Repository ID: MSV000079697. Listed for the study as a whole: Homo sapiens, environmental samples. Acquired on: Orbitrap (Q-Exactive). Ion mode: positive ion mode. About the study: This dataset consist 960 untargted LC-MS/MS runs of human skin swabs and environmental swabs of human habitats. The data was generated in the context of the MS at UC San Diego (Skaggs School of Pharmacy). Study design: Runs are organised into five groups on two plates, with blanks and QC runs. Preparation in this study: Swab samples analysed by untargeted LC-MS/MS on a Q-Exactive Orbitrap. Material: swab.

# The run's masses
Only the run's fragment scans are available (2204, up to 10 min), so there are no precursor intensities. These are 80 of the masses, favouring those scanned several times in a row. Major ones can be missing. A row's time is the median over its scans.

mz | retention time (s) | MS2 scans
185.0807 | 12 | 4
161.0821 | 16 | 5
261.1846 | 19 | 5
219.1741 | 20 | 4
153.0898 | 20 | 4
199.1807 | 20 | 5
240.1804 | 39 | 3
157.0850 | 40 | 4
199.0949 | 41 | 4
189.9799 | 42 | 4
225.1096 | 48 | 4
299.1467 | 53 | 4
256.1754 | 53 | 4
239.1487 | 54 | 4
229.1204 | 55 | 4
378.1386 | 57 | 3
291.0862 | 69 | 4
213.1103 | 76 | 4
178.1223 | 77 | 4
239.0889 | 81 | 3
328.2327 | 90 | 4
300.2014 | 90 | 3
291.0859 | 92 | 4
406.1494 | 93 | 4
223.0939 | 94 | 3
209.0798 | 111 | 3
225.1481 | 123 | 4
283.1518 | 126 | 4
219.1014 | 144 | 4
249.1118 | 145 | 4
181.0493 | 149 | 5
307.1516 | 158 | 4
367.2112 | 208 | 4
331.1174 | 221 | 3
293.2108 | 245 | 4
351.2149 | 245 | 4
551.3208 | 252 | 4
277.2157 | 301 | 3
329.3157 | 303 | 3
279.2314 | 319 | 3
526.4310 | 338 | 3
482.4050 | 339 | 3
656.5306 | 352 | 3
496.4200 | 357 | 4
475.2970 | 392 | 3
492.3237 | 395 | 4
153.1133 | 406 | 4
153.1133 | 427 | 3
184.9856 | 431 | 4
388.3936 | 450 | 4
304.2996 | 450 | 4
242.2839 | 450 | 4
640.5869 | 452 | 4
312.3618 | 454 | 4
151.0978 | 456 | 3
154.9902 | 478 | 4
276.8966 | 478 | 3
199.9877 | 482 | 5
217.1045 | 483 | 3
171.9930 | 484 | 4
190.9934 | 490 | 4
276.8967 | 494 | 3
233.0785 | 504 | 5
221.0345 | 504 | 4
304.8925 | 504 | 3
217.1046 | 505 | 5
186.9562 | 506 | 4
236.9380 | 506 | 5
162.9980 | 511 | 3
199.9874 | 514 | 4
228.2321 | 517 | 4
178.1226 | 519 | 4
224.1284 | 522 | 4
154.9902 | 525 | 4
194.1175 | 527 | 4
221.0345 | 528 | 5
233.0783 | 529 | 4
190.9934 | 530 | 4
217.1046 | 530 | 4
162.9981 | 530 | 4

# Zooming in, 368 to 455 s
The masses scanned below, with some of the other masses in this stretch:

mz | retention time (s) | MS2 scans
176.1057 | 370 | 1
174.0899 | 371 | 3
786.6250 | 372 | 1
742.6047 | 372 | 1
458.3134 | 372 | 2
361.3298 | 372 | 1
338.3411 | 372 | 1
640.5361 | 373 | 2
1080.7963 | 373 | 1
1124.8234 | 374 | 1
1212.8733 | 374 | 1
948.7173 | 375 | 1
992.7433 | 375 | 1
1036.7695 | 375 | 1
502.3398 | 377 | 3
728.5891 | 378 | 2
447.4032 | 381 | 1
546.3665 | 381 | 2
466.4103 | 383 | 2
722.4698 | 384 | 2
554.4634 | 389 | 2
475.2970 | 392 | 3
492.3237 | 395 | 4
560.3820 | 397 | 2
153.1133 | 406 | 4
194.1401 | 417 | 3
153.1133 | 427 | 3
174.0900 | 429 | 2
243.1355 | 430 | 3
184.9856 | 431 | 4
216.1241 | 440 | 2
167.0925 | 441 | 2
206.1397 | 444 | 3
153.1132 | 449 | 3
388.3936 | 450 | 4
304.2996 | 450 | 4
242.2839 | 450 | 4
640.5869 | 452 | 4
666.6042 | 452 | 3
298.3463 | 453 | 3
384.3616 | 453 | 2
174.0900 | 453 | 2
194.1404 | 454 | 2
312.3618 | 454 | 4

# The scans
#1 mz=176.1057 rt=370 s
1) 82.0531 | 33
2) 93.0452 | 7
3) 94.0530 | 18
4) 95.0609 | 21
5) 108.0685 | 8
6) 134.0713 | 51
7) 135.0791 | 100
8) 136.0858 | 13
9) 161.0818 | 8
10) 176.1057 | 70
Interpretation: Fragments with one fitting formula: 134.0713 C7H8N3+. No formula scored well. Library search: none.

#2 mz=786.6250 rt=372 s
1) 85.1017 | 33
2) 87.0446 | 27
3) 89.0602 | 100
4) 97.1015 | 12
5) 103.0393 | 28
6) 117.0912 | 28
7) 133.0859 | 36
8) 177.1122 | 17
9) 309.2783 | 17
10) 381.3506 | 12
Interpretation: C41H88NO12+; most likely C41H84O12 as [M+NH4]+. No structure assigned. A better scan would help confirm this.
Assigned peaks: 381.3506: C28H45+; 309.2783: C20H37O2+; 117.0912: C6H13O2+; 103.0393: C4H7O3+; 97.1015: C7H13+; 87.0446: C4H7O2+; 85.1017: C6H13+

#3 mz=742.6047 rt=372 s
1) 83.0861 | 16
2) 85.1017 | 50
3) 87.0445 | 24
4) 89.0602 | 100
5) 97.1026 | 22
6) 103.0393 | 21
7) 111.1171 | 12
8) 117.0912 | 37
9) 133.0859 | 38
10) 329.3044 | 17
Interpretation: C39H84NO11+; most likely C39H80O11 as [M+NH4]+. No structure assigned. Class: Organooxygen compounds.
Assigned peaks: 329.3044: C20H41O3+; 117.0912: C6H13O2+; 111.1171: C8H15+; 103.0393: C4H7O3+; 87.0445: C4H7O2+; 85.1017: C6H13+; 83.0861: C6H11+

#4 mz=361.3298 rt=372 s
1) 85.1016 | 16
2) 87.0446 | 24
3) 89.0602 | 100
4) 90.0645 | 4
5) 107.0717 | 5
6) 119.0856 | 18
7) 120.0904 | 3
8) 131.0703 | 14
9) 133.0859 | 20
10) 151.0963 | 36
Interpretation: Likely 2-[2-(2-pentadecoxyethoxy)ethoxy]ethanol, CCCCCCCCCCCCCCCOCCOCCOCCO or a close isomer (C21H44O4, [M+H]+). Class: Organooxygen compounds.
Assigned peaks: 151.0963: C6H15O4+; 131.0703: C6H11O3+; 119.0856: C9H11+; 87.0446: C4H7O2+; 85.1016: C6H13+

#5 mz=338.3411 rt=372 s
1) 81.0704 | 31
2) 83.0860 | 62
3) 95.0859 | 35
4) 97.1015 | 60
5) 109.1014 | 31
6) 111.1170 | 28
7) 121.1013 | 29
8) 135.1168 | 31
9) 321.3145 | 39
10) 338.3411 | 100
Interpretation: C22H44NO+; most likely C22H43NO as [M+H]+. No structure assigned. Class: Fatty Acyls.
Assigned peaks: 338.3411: precursor; 321.3145: C22H41O+ loss of NH3; 135.1168: C10H15+; 121.1013: C9H13+; 111.1170: C8H15+; 109.1014: C8H13+; 97.1015: C7H13+; 95.0859: C7H11+; 83.0860: C6H11+; 81.0704: C6H9+

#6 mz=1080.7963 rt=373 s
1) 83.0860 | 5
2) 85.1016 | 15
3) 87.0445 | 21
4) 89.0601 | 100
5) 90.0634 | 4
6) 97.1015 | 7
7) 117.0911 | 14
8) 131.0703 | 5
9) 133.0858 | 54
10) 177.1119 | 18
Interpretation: C54H114NO19+; most likely C54H110O19 as [M+NH4]+. No structure assigned. Class: Organooxygen compounds.
Assigned peaks: 177.1119: C8H17O4+; 133.0858: C6H13O3+; 131.0703: C6H11O3+; 117.0911: C6H13O2+; 97.1015: C7H13+; 89.0601: C4H9O2+; 87.0445: C4H7O2+; 85.1016: C6H13+; 83.0860: C6H11+
Candidates for C54H110O19 [M+NH4]+, with the chance of each: 48% CCCCCCCCCCCCCCCCCCOCCOCCOCCOCCOCCOCCOCCOCCOCCOCCOCCOCCOCCOCCOCCOCCOCCOCCO; 52% other

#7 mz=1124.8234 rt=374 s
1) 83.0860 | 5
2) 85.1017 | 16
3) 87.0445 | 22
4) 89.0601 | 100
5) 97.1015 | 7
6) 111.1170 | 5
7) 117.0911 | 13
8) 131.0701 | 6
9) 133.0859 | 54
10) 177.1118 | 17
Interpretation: [M+NH4]+ of C56H114O20; a weak lead is CCCCCCCCCCCCCCCCCCOCCOCCOCCOCCOCCOCCOCCOCCOCCOCCOCCOCCOCCOCCOCCOCCOCCOCCOCCO or something close to it.
Assigned peaks: 177.1118: C8H17O4+; 133.0859: C6H13O3+; 131.0701: C6H11O3+; 117.0911: C6H13O2+; 111.1170: C8H15+; 97.1015: C7H13+; 89.0601: C4H9O2+; 87.0445: C4H7O2+; 85.1017: C6H13+; 83.0860: C6H11+
Candidates for C56H114O20 [M+NH4]+, with the chance of each: 41% CCCCCCCCCCCCCCCCCCOCCOCCOCCOCCOCCOCCOCCOCCOCCOCCOCCOCCOCCOCCOCCOCCOCCOCCOCCO; 59% other

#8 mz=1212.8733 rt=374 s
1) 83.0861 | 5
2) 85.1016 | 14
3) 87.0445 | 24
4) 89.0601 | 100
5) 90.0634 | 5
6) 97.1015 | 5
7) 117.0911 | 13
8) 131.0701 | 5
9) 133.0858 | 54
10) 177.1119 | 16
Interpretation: C60H126NO22+; most likely C60H122O22 as [M+NH4]+. No structure assigned.
Assigned peaks: 177.1119: C8H17O4+; 133.0858: C6H13O3+; 131.0701: C6H11O3+; 117.0911: C6H13O2+; 97.1015: C7H13+; 89.0601: C4H9O2+; 87.0445: C4H7O2+; 85.1016: C6H13+; 83.0861: C6H11+
Candidates for C60H122O22 [M+NH4]+, with the chance of each: 42% CCCCCCCCCCCCCCCCCCOCCOCCOCCOCCOCCOCCOCCOCCOCCOCCOCCOCCOCCOCCOCCOCCOCCOCCOCCOCCOCCO; 58% other

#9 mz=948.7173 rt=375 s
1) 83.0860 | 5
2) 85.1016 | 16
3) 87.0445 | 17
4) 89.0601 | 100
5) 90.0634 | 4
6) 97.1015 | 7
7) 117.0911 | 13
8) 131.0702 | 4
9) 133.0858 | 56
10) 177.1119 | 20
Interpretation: C48H102NO16+; most likely C48H98O16 as [M+NH4]+. No structure assigned.
Assigned peaks: 177.1119: C8H17O4+; 133.0858: C6H13O3+; 131.0702: C6H11O3+; 117.0911: C6H13O2+; 97.1015: C7H13+; 89.0601: C4H9O2+; 87.0445: C4H7O2+; 85.1016: C6H13+; 83.0860: C6H11+
Candidates for C48H98O16 [M+NH4]+, with the chance of each: 48% CCCCCCCCCCCCCCCCCCOCCOCCOCCOCCOCCOCCOCCOCCOCCOCCOCCOCCOCCOCCOCCO; 52% other

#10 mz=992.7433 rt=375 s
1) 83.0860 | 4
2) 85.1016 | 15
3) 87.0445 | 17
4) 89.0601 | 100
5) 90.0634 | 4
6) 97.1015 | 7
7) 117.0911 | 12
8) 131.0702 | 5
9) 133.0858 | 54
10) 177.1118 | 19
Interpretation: [M+NH4]+ of C50H102O17; a weak lead is CCCCCCCCCCCCCCCCCCOCCOCCOCCOCCOCCOCCOCCOCCOCCOCCOCCOCCOCCOCCOCCOCCO or something close to it.
Assigned peaks: 177.1118: C8H17O4+; 133.0858: C6H13O3+; 131.0702: C6H11O3+; 117.0911: C6H13O2+; 97.1015: C7H13+; 89.0601: C4H9O2+; 87.0445: C4H7O2+; 85.1016: C6H13+; 83.0860: C6H11+

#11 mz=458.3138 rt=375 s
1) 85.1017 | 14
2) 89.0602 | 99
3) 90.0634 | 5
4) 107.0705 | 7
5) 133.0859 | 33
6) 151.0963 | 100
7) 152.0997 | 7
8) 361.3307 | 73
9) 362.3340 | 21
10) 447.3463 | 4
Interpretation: Likely 2-[2-(2-pentadecoxyethoxy)ethoxy]ethyl hydrogen sulfate, CCCCCCCCCCCCCCCOCCOCCOCCOS(=O)(=O)O or a close isomer (C21H44O7S, [M+NH4]+). Class: Organic sulfuric acids and derivatives.
Assigned peaks: 361.3307: C21H45O4+ loss of H3NO3S; 151.0963: C6H15O4+; 133.0859: C6H13O3+; 107.0705: C4H11O3+; 89.0602: C4H9O2+; 85.1017: C6H13+

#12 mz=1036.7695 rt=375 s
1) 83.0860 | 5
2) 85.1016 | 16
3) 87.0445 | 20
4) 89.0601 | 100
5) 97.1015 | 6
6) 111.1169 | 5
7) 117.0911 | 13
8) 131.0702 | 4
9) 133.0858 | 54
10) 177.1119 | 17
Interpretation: C52H110NO18+; most likely C52H106O18 as [M+NH4]+. No structure assigned.
Assigned peaks: 177.1119: C8H17O4+; 133.0858: C6H13O3+; 131.0702: C6H11O3+; 117.0911: C6H13O2+; 111.1169: C8H15+; 97.1015: C7H13+; 89.0601: C4H9O2+; 87.0445: C4H7O2+; 85.1016: C6H13+; 83.0860: C6H11+
Candidates for C52H106O18 [M+NH4]+, with the chance of each: 48% CCCCCCCCCCCCCCCCCCOCCOCCOCCOCCOCCOCCOCCOCCOCCOCCOCCOCCOCCOCCOCCOCCOCCO; 52% other

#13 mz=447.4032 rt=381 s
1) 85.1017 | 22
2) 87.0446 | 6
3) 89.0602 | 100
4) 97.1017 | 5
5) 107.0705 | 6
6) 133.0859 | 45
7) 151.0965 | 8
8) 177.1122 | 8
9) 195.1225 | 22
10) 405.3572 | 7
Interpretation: C26H55O5+; most likely C26H54O5 as [M+H]+. No structure assigned.
Assigned peaks: 405.3572: C23H49O5+ loss of C3H6; 195.1225: C8H19O5+; 151.0965: C6H15O4+; 107.0705: C4H11O3+; 97.1017: C7H13+; 87.0446: C4H7O2+; 85.1017: C6H13+
Candidates for C26H54O5 [M+H]+, with the chance of each: 49% 2-[2-[2-(2-octadecoxyethoxy)ethoxy]ethoxy]ethanol, CCCCCCCCCCCCCCCCCCOCCOCCOCCOCCO; 51% other

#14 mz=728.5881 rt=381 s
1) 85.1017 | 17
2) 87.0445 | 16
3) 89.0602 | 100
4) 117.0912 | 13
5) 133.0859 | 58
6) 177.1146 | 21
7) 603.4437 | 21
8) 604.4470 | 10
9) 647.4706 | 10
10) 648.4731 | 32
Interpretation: Ion formula C38H82NO11+; adduct and structure open. Class: Organooxygen compounds.
Assigned peaks: 117.0912: C6H13O2+; 87.0445: C4H7O2+; 85.1017: C6H13+

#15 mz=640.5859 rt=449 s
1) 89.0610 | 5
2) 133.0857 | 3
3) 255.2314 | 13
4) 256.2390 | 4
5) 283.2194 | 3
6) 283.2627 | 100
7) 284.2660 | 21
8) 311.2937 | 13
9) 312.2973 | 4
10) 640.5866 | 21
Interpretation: Tentative composition C39H78NO5+.
Assigned peaks: 640.5866: precursor; 311.2937: C20H39O2+; 283.2627: C18H35O2+; 255.2314: C16H31O2+

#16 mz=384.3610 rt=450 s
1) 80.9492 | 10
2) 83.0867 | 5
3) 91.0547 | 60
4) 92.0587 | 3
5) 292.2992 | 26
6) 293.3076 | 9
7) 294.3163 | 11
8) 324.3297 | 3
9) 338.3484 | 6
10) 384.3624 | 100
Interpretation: C27H46N+; most likely C27H46N as [M]+. No structure assigned.
Assigned peaks: 384.3624: precursor; 294.3163: C20H40N+ loss of C7H6; 292.2992: C20H38N+ loss of C7H8; 91.0547: C7H7+
Candidates for C27H46N [M]+, with the chance of each: 14% CCCCCC=CCC=CCCCCCCCC[N+](C)(C)Cc1ccccc1 (in silico); 86% other

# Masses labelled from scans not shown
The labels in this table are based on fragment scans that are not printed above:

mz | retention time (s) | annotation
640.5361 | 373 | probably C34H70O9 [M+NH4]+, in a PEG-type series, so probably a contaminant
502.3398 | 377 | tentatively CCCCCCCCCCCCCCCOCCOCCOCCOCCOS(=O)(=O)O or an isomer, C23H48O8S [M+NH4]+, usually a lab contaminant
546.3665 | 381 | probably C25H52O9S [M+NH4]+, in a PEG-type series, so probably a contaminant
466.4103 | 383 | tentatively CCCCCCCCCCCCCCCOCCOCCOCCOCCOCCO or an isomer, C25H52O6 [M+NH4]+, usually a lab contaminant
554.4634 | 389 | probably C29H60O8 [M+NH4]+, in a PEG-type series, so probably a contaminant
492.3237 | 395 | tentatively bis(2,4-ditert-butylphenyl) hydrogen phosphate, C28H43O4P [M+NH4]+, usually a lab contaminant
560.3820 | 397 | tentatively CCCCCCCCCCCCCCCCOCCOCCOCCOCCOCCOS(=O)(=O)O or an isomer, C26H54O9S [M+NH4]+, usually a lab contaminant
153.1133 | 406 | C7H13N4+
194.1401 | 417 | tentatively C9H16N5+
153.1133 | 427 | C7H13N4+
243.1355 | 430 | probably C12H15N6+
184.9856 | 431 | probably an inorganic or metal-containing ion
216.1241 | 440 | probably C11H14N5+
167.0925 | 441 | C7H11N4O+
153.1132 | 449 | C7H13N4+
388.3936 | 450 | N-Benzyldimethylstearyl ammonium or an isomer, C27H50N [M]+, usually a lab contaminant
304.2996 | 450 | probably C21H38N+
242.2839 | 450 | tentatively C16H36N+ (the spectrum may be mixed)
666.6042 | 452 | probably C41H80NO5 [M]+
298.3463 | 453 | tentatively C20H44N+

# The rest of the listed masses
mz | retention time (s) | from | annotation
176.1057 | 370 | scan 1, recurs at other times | not assigned (perhaps background, or a peak's tail)
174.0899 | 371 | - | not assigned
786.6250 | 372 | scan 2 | probably C41H84O12 [M+NH4]+
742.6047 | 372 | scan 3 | probably C39H80O11 [M+NH4]+
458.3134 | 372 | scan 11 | likely 2-[2-(2-pentadecoxyethoxy)ethoxy]ethyl hydrogen sulfate or an isomer, C21H44O7S [M+NH4]+, usually a lab contaminant
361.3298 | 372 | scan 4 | likely 2-[2-(2-pentadecoxyethoxy)ethoxy]ethanol or an isomer, C21H44O4 [M+H]+, usually a lab contaminant
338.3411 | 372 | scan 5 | probably C22H43NO [M+H]+
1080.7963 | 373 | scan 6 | probably C54H110O19 [M+NH4]+, in a PEG-type series, so probably a contaminant
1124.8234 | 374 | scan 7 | tentatively CCCCCCCCCCCCCCCCCCOCCOCCOCCOCCOCCOCCOCCOCCOCCOCCOCCOCCOCCOCCOCCOCCOCCOCCOCCO or an isomer, C56H114O20 [M+NH4]+, usually a lab contaminant
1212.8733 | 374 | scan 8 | probably C60H122O22 [M+NH4]+
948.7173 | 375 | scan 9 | probably C48H98O16 [M+NH4]+, in a PEG-type series, so probably a contaminant
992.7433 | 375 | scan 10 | tentatively CCCCCCCCCCCCCCCCCCOCCOCCOCCOCCOCCOCCOCCOCCOCCOCCOCCOCCOCCOCCOCCOCCO or an isomer, C50H102O17 [M+NH4]+, usually a lab contaminant
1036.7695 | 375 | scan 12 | probably C52H106O18 [M+NH4]+, in a PEG-type series, so probably a contaminant
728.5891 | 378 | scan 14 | C38H82NO11+, in a PEG-type series, so probably a contaminant
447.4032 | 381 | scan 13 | probably C26H54O5 [M+H]+
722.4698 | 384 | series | probably a PEG-type polymer or detergent, one of a series 44.026 Da apart in neutral mass
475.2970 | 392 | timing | probably [M+H]+ of the molecule that gives 492.3237 (C28H43O4P), usually a lab contaminant
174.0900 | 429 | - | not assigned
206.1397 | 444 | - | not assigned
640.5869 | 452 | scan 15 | tentatively C39H78NO5+
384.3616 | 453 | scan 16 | probably C27H46N [M]+
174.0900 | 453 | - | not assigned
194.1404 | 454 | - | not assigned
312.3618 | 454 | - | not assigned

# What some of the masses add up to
- At 395 s, 2 masses probably come from one molecule, tentatively bis(2,4-ditert-butylphenyl) hydrogen phosphate (C28H43O4P), usually a lab contaminant: 492.3237 [M+NH4]+ and 475.2970 [M+H]+.